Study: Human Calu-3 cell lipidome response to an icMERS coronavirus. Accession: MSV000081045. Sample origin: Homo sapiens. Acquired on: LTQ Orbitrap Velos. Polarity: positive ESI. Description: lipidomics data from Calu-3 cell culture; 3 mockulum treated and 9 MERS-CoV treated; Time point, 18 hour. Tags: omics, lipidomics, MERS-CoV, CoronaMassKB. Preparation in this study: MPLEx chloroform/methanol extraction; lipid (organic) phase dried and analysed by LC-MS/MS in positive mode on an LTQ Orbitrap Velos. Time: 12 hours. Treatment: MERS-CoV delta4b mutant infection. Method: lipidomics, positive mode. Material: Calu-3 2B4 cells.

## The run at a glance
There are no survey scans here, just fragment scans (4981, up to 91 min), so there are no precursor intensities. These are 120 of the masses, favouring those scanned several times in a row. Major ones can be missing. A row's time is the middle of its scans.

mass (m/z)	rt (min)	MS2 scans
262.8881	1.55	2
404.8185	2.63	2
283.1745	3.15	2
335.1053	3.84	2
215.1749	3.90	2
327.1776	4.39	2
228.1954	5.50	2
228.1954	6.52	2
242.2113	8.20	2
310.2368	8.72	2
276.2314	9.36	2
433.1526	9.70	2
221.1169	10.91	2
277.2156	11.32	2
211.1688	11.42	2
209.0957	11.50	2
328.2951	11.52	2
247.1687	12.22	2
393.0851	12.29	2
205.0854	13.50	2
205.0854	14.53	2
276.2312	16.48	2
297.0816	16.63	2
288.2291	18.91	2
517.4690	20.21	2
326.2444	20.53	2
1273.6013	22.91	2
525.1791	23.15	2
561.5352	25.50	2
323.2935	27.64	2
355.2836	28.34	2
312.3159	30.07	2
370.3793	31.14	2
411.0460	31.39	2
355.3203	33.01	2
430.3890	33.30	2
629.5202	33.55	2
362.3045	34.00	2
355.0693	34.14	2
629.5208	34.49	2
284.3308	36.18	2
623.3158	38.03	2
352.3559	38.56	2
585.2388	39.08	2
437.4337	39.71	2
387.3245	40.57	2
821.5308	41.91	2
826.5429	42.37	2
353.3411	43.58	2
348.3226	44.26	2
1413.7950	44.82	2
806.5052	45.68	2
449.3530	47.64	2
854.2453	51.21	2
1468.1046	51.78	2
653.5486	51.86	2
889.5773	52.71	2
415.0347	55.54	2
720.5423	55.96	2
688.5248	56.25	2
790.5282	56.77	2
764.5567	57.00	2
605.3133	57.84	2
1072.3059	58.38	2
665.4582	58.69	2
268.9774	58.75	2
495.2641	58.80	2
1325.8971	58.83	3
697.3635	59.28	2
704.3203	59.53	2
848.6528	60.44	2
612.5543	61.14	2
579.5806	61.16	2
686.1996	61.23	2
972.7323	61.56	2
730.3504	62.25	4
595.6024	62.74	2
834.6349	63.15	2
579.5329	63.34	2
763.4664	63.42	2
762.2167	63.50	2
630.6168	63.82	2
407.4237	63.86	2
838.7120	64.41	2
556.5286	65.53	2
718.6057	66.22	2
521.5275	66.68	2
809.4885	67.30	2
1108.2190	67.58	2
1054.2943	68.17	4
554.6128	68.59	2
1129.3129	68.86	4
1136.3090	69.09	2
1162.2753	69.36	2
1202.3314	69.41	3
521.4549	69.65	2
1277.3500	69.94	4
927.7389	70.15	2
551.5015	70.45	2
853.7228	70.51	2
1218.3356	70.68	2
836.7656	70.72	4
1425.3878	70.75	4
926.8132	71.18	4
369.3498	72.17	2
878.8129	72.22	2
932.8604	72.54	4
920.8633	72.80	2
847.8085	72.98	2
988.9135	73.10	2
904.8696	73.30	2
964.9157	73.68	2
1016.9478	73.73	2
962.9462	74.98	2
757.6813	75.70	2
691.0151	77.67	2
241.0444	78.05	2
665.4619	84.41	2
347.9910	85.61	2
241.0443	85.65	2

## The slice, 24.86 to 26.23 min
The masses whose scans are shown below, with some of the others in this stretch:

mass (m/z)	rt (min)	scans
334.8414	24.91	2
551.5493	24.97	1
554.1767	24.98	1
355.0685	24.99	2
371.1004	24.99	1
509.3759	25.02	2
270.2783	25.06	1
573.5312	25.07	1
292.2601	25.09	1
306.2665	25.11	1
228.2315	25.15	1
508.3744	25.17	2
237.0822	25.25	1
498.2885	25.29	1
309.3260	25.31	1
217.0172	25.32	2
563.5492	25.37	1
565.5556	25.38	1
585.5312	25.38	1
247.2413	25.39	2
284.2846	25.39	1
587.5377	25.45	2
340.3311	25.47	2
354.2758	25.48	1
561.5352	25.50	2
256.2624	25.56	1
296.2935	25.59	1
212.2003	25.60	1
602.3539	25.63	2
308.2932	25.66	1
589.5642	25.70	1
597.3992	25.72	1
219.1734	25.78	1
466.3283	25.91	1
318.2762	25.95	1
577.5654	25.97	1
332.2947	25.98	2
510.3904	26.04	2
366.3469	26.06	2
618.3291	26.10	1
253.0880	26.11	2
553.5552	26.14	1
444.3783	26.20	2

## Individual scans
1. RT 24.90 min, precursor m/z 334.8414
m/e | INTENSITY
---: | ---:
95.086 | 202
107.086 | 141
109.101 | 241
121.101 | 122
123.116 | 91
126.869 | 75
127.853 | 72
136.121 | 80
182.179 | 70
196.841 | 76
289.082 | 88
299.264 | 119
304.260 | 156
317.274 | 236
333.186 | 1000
Low-mass fragments fit 121.101 C9H13+, 109.101 C8H13+, 107.086 C8H11+, 95.086 C7H11+. Formula: undetermined. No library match.

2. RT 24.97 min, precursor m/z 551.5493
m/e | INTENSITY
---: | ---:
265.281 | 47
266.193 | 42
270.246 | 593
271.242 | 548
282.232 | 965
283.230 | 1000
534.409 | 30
Composition C35H71N2O2+; not identified further. This scan alone may not settle the call.

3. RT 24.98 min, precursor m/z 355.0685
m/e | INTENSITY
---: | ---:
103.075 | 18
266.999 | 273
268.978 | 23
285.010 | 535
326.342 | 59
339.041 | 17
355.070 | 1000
Likely siloxane background ion.

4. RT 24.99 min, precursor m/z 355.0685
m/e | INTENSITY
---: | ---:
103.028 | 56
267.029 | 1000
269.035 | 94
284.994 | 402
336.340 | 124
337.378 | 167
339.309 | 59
Likely siloxane background ion. This scan alone may not settle the call.

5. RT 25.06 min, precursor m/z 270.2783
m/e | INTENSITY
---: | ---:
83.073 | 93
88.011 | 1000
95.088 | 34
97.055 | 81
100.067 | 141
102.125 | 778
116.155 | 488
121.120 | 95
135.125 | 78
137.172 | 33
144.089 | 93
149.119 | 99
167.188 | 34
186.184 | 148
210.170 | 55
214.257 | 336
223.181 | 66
Best ion formula, uncertain: C17H36NO+. This scan alone may not settle the call. Some main peaks are unassigned, so the spectrum may be mixed.

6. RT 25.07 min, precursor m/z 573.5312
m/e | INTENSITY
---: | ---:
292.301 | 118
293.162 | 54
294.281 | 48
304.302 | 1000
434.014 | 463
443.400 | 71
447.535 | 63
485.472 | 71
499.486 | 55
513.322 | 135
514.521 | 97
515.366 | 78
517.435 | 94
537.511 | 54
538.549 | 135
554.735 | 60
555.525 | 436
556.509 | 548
Best ion formula, uncertain: C35H70N2NaO2+. Another ion of the same compound would help confirm this.

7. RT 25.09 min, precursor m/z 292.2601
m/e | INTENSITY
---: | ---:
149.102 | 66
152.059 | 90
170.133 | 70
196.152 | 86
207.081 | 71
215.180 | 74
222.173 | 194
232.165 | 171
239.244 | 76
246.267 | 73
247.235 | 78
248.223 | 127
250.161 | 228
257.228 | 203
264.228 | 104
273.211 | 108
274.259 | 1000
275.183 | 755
Best ion formula, uncertain: C17H35NNaO+. Another ion of the same compound would help confirm this. Some main peaks are unassigned, so the spectrum may be mixed.

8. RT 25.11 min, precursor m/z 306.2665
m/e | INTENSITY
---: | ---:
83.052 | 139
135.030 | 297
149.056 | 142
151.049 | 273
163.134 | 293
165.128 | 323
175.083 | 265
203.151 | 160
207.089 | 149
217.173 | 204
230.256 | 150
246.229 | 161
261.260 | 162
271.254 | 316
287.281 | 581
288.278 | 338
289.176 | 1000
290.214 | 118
Low-mass fragments fit 163.134 C8H19O3+. Formula: undetermined. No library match.

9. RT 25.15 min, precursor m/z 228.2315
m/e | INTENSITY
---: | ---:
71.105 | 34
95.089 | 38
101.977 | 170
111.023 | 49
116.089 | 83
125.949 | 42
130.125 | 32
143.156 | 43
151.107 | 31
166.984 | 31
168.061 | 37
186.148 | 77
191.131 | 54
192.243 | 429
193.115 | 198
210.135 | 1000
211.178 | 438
Best ion formula, uncertain: C14H30NO+. Some main peaks are unassigned, so the spectrum may be mixed.

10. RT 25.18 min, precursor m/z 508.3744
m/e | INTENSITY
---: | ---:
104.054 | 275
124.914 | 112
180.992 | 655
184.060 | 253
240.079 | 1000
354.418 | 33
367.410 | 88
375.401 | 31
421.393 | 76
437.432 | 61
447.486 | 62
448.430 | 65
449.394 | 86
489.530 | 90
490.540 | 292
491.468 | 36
Best ion formula, uncertain: C26H55NO6P+.

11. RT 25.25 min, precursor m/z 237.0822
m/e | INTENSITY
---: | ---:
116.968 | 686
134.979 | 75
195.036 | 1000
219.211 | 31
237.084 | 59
Likely inorganic or metal-containing ion.

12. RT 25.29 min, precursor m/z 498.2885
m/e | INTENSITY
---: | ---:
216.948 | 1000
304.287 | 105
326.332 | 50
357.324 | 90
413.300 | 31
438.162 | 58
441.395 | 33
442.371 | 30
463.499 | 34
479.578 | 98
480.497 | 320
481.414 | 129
Best ion formula, uncertain: C26H44NO6S+. This scan alone may not settle the call. Some main peaks are unassigned, so the spectrum may be mixed.

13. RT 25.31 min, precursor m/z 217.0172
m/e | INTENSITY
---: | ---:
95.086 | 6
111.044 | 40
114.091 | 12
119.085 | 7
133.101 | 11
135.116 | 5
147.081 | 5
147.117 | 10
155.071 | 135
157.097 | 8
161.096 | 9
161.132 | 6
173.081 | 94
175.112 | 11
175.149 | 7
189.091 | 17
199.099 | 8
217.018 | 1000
Low-mass fragments fit 111.044 C6H7O2+. Formula: undetermined. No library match.

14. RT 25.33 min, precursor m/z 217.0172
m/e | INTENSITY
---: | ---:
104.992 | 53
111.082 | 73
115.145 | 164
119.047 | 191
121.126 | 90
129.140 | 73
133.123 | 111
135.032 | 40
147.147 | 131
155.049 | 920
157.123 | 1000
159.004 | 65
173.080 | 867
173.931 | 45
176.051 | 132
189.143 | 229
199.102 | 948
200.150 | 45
Formula: undetermined. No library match.

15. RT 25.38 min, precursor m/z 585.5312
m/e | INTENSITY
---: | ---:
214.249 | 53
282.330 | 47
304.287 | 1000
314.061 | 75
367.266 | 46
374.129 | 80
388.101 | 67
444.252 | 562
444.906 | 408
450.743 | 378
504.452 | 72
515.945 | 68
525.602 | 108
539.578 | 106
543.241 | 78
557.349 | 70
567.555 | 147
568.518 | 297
Composition C36H70N2NaO2+; not identified further. Another ion of the same compound would help confirm this. Some main peaks are unassigned, so the spectrum may be mixed.

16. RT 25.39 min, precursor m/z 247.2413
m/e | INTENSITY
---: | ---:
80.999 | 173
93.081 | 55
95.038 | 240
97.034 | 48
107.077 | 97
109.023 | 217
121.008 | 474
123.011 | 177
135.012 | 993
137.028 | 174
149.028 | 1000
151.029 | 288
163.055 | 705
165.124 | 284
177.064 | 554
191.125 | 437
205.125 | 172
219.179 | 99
Composition C18H31+; not identified further. This scan alone may not settle the call. Some main peaks are unassigned, so the spectrum may be mixed.

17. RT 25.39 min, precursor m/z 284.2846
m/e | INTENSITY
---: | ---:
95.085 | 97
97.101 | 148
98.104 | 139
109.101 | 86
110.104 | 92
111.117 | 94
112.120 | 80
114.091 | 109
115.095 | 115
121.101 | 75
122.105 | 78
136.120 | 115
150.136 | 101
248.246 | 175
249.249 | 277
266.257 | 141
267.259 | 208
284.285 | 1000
Mass differences fit NH3 to 267.259, H2O + NH3 to 249.249. Formula: undetermined. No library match.

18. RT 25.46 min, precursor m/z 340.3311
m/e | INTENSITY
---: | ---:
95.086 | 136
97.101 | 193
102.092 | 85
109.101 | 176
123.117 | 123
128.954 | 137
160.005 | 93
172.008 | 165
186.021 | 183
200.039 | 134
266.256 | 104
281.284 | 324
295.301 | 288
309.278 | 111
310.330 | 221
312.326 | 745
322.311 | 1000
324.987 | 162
Low-mass fragments fit 123.117 C9H15+, 109.101 C8H13+, 102.092 C5H12NO+, 97.101 C7H13+, 95.086 C7H11+. Formula: undetermined. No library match.

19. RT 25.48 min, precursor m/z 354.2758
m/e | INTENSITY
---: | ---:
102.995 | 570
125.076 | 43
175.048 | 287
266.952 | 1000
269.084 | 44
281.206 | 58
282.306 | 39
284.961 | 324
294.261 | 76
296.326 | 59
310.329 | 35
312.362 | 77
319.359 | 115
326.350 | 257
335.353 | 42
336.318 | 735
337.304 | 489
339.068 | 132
Composition C22H37NNaO+; not identified further. Another ion of the same compound would help confirm this. Some main peaks are unassigned, so the spectrum may be mixed.

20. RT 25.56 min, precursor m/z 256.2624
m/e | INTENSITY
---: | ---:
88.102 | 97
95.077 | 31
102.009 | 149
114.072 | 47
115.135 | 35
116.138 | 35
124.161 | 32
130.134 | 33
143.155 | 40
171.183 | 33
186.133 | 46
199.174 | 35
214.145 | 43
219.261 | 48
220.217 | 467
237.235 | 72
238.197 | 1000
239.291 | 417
Best ion formula, uncertain: C16H34NO+. This scan alone may not settle the call. Some main peaks are unassigned, so the spectrum may be mixed.

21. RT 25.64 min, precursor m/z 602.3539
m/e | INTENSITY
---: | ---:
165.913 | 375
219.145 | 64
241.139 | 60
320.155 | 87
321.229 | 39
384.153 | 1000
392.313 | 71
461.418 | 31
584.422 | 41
Likely Cn1c(=O)n(Cc2cc(C(C)(C)C)c(O)c(C(C)(C)C)c2)c(=O)n(Cc2cc(C(C)(C)C)c(O)c(C(C)(C)C)c2)c1=O (C34H49N3O5, [M+Na]+). This scan alone may not settle the call.
Fragment ions: m/z 384.153 C18H23N3NaO5+
Structure candidates for C34H49N3O5 [M+Na]+, most likely first: Cn1c(=O)n(Cc2cc(C(C)(C)C)c(O)c(C(C)(C)C)c2)c(=O)n(Cc2cc(C(C)(C)C)c(O)c(C(C)(C)C)c2)c1=O 0.73 | other 0.27

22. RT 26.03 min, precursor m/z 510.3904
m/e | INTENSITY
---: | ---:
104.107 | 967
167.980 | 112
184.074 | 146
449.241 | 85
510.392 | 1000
Tentatively the lipid LPC O-18:0 (C26H56NO6P, [M+H]+).
Fragment ions: m/z 510.392 precursor | m/z 184.074 C5H15NO4P+ | m/z 104.107 C5H14NO+

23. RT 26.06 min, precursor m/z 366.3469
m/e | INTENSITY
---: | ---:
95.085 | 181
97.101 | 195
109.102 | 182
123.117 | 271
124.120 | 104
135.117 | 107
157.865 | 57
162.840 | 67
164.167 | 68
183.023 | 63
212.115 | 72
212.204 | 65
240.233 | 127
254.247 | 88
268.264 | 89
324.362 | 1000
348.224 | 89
Low-mass fragments fit 135.117 C10H15+, 123.117 C9H15+, 109.102 C8H13+, 97.101 C7H13+, 95.085 C7H11+. Formula: undetermined. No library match.

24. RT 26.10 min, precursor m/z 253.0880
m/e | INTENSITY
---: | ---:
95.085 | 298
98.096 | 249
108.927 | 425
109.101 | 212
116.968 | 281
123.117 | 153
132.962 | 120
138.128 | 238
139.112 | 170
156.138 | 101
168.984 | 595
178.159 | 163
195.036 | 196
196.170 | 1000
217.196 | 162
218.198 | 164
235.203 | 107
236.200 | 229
Low-mass fragments fit 139.112 C9H15O+, 123.117 C9H15+, 109.101 C8H13+, 95.085 C7H11+. Formula: undetermined. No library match.

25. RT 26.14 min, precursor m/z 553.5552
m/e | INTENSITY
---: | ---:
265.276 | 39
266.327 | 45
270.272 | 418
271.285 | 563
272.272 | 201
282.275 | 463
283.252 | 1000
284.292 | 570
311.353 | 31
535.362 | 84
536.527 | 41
Best ion formula, uncertain: C35H71N2O2+. What was isolated is the M+2 isotope of that ion.

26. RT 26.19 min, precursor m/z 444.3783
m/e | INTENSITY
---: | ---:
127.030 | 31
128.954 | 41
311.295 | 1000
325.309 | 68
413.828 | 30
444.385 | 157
Formula candidates: C24H50N3O4+, score 0.18. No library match.

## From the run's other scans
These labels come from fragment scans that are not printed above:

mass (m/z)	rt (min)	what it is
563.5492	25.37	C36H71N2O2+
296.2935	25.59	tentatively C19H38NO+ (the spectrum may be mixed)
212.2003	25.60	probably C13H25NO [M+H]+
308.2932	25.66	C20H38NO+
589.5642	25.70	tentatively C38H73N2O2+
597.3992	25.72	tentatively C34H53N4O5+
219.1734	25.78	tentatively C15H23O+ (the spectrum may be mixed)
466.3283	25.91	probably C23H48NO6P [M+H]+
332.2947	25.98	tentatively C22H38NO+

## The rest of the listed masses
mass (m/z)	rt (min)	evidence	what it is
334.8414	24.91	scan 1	not assigned
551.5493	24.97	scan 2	probably C35H71N2O2+
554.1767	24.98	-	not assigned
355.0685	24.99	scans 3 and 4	probably a siloxane background ion
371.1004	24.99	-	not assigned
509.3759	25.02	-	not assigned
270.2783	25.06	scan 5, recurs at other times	tentatively C17H36NO+ (the spectrum may be mixed) (perhaps background, or a peak's tail)
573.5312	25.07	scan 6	tentatively C35H70N2NaO2+
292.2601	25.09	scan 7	tentatively C17H35NNaO+ (the spectrum may be mixed)
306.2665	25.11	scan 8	not assigned
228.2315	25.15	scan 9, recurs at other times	tentatively C14H30NO+ (the spectrum may be mixed) (perhaps background, or a peak's tail)
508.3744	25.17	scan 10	tentatively C26H55NO6P+
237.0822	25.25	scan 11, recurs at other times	probably an inorganic or metal-containing ion (perhaps background, or a peak's tail)
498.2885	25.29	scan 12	tentatively C26H44NO6S+ (the spectrum may be mixed)
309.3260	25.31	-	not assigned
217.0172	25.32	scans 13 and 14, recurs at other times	not assigned (perhaps background, or a peak's tail)
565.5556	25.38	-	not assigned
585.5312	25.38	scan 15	probably C36H70N2NaO2+ (the spectrum may be mixed)
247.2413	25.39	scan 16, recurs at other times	probably C18H31+ (the spectrum may be mixed) (perhaps background, or a peak's tail)
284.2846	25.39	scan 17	not assigned
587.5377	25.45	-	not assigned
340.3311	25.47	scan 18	not assigned
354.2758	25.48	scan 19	probably C22H37NNaO+ (the spectrum may be mixed)
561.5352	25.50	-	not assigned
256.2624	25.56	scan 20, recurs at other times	tentatively C16H34NO+ (the spectrum may be mixed) (perhaps background, or a peak's tail)
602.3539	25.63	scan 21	likely Cn1c(=O)n(Cc2cc(C(C)(C)C)c(O)c(C(C)(C)C)c2)c(=O)n(Cc2cc(C(C)(C)C)c(O)c(C(C)(C)C)c2)c1=O, C34H49N3O5 [M+Na]+, usually a lab contaminant
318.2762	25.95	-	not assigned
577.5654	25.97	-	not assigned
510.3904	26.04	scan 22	tentatively LPC O-18:0, C26H56NO6P [M+H]+
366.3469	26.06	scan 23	not assigned
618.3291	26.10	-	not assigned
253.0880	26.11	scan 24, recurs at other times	not assigned (perhaps background, or a peak's tail)
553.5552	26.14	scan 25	perhaps an isotope peak of C35H71N2O2+
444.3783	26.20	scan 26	not assigned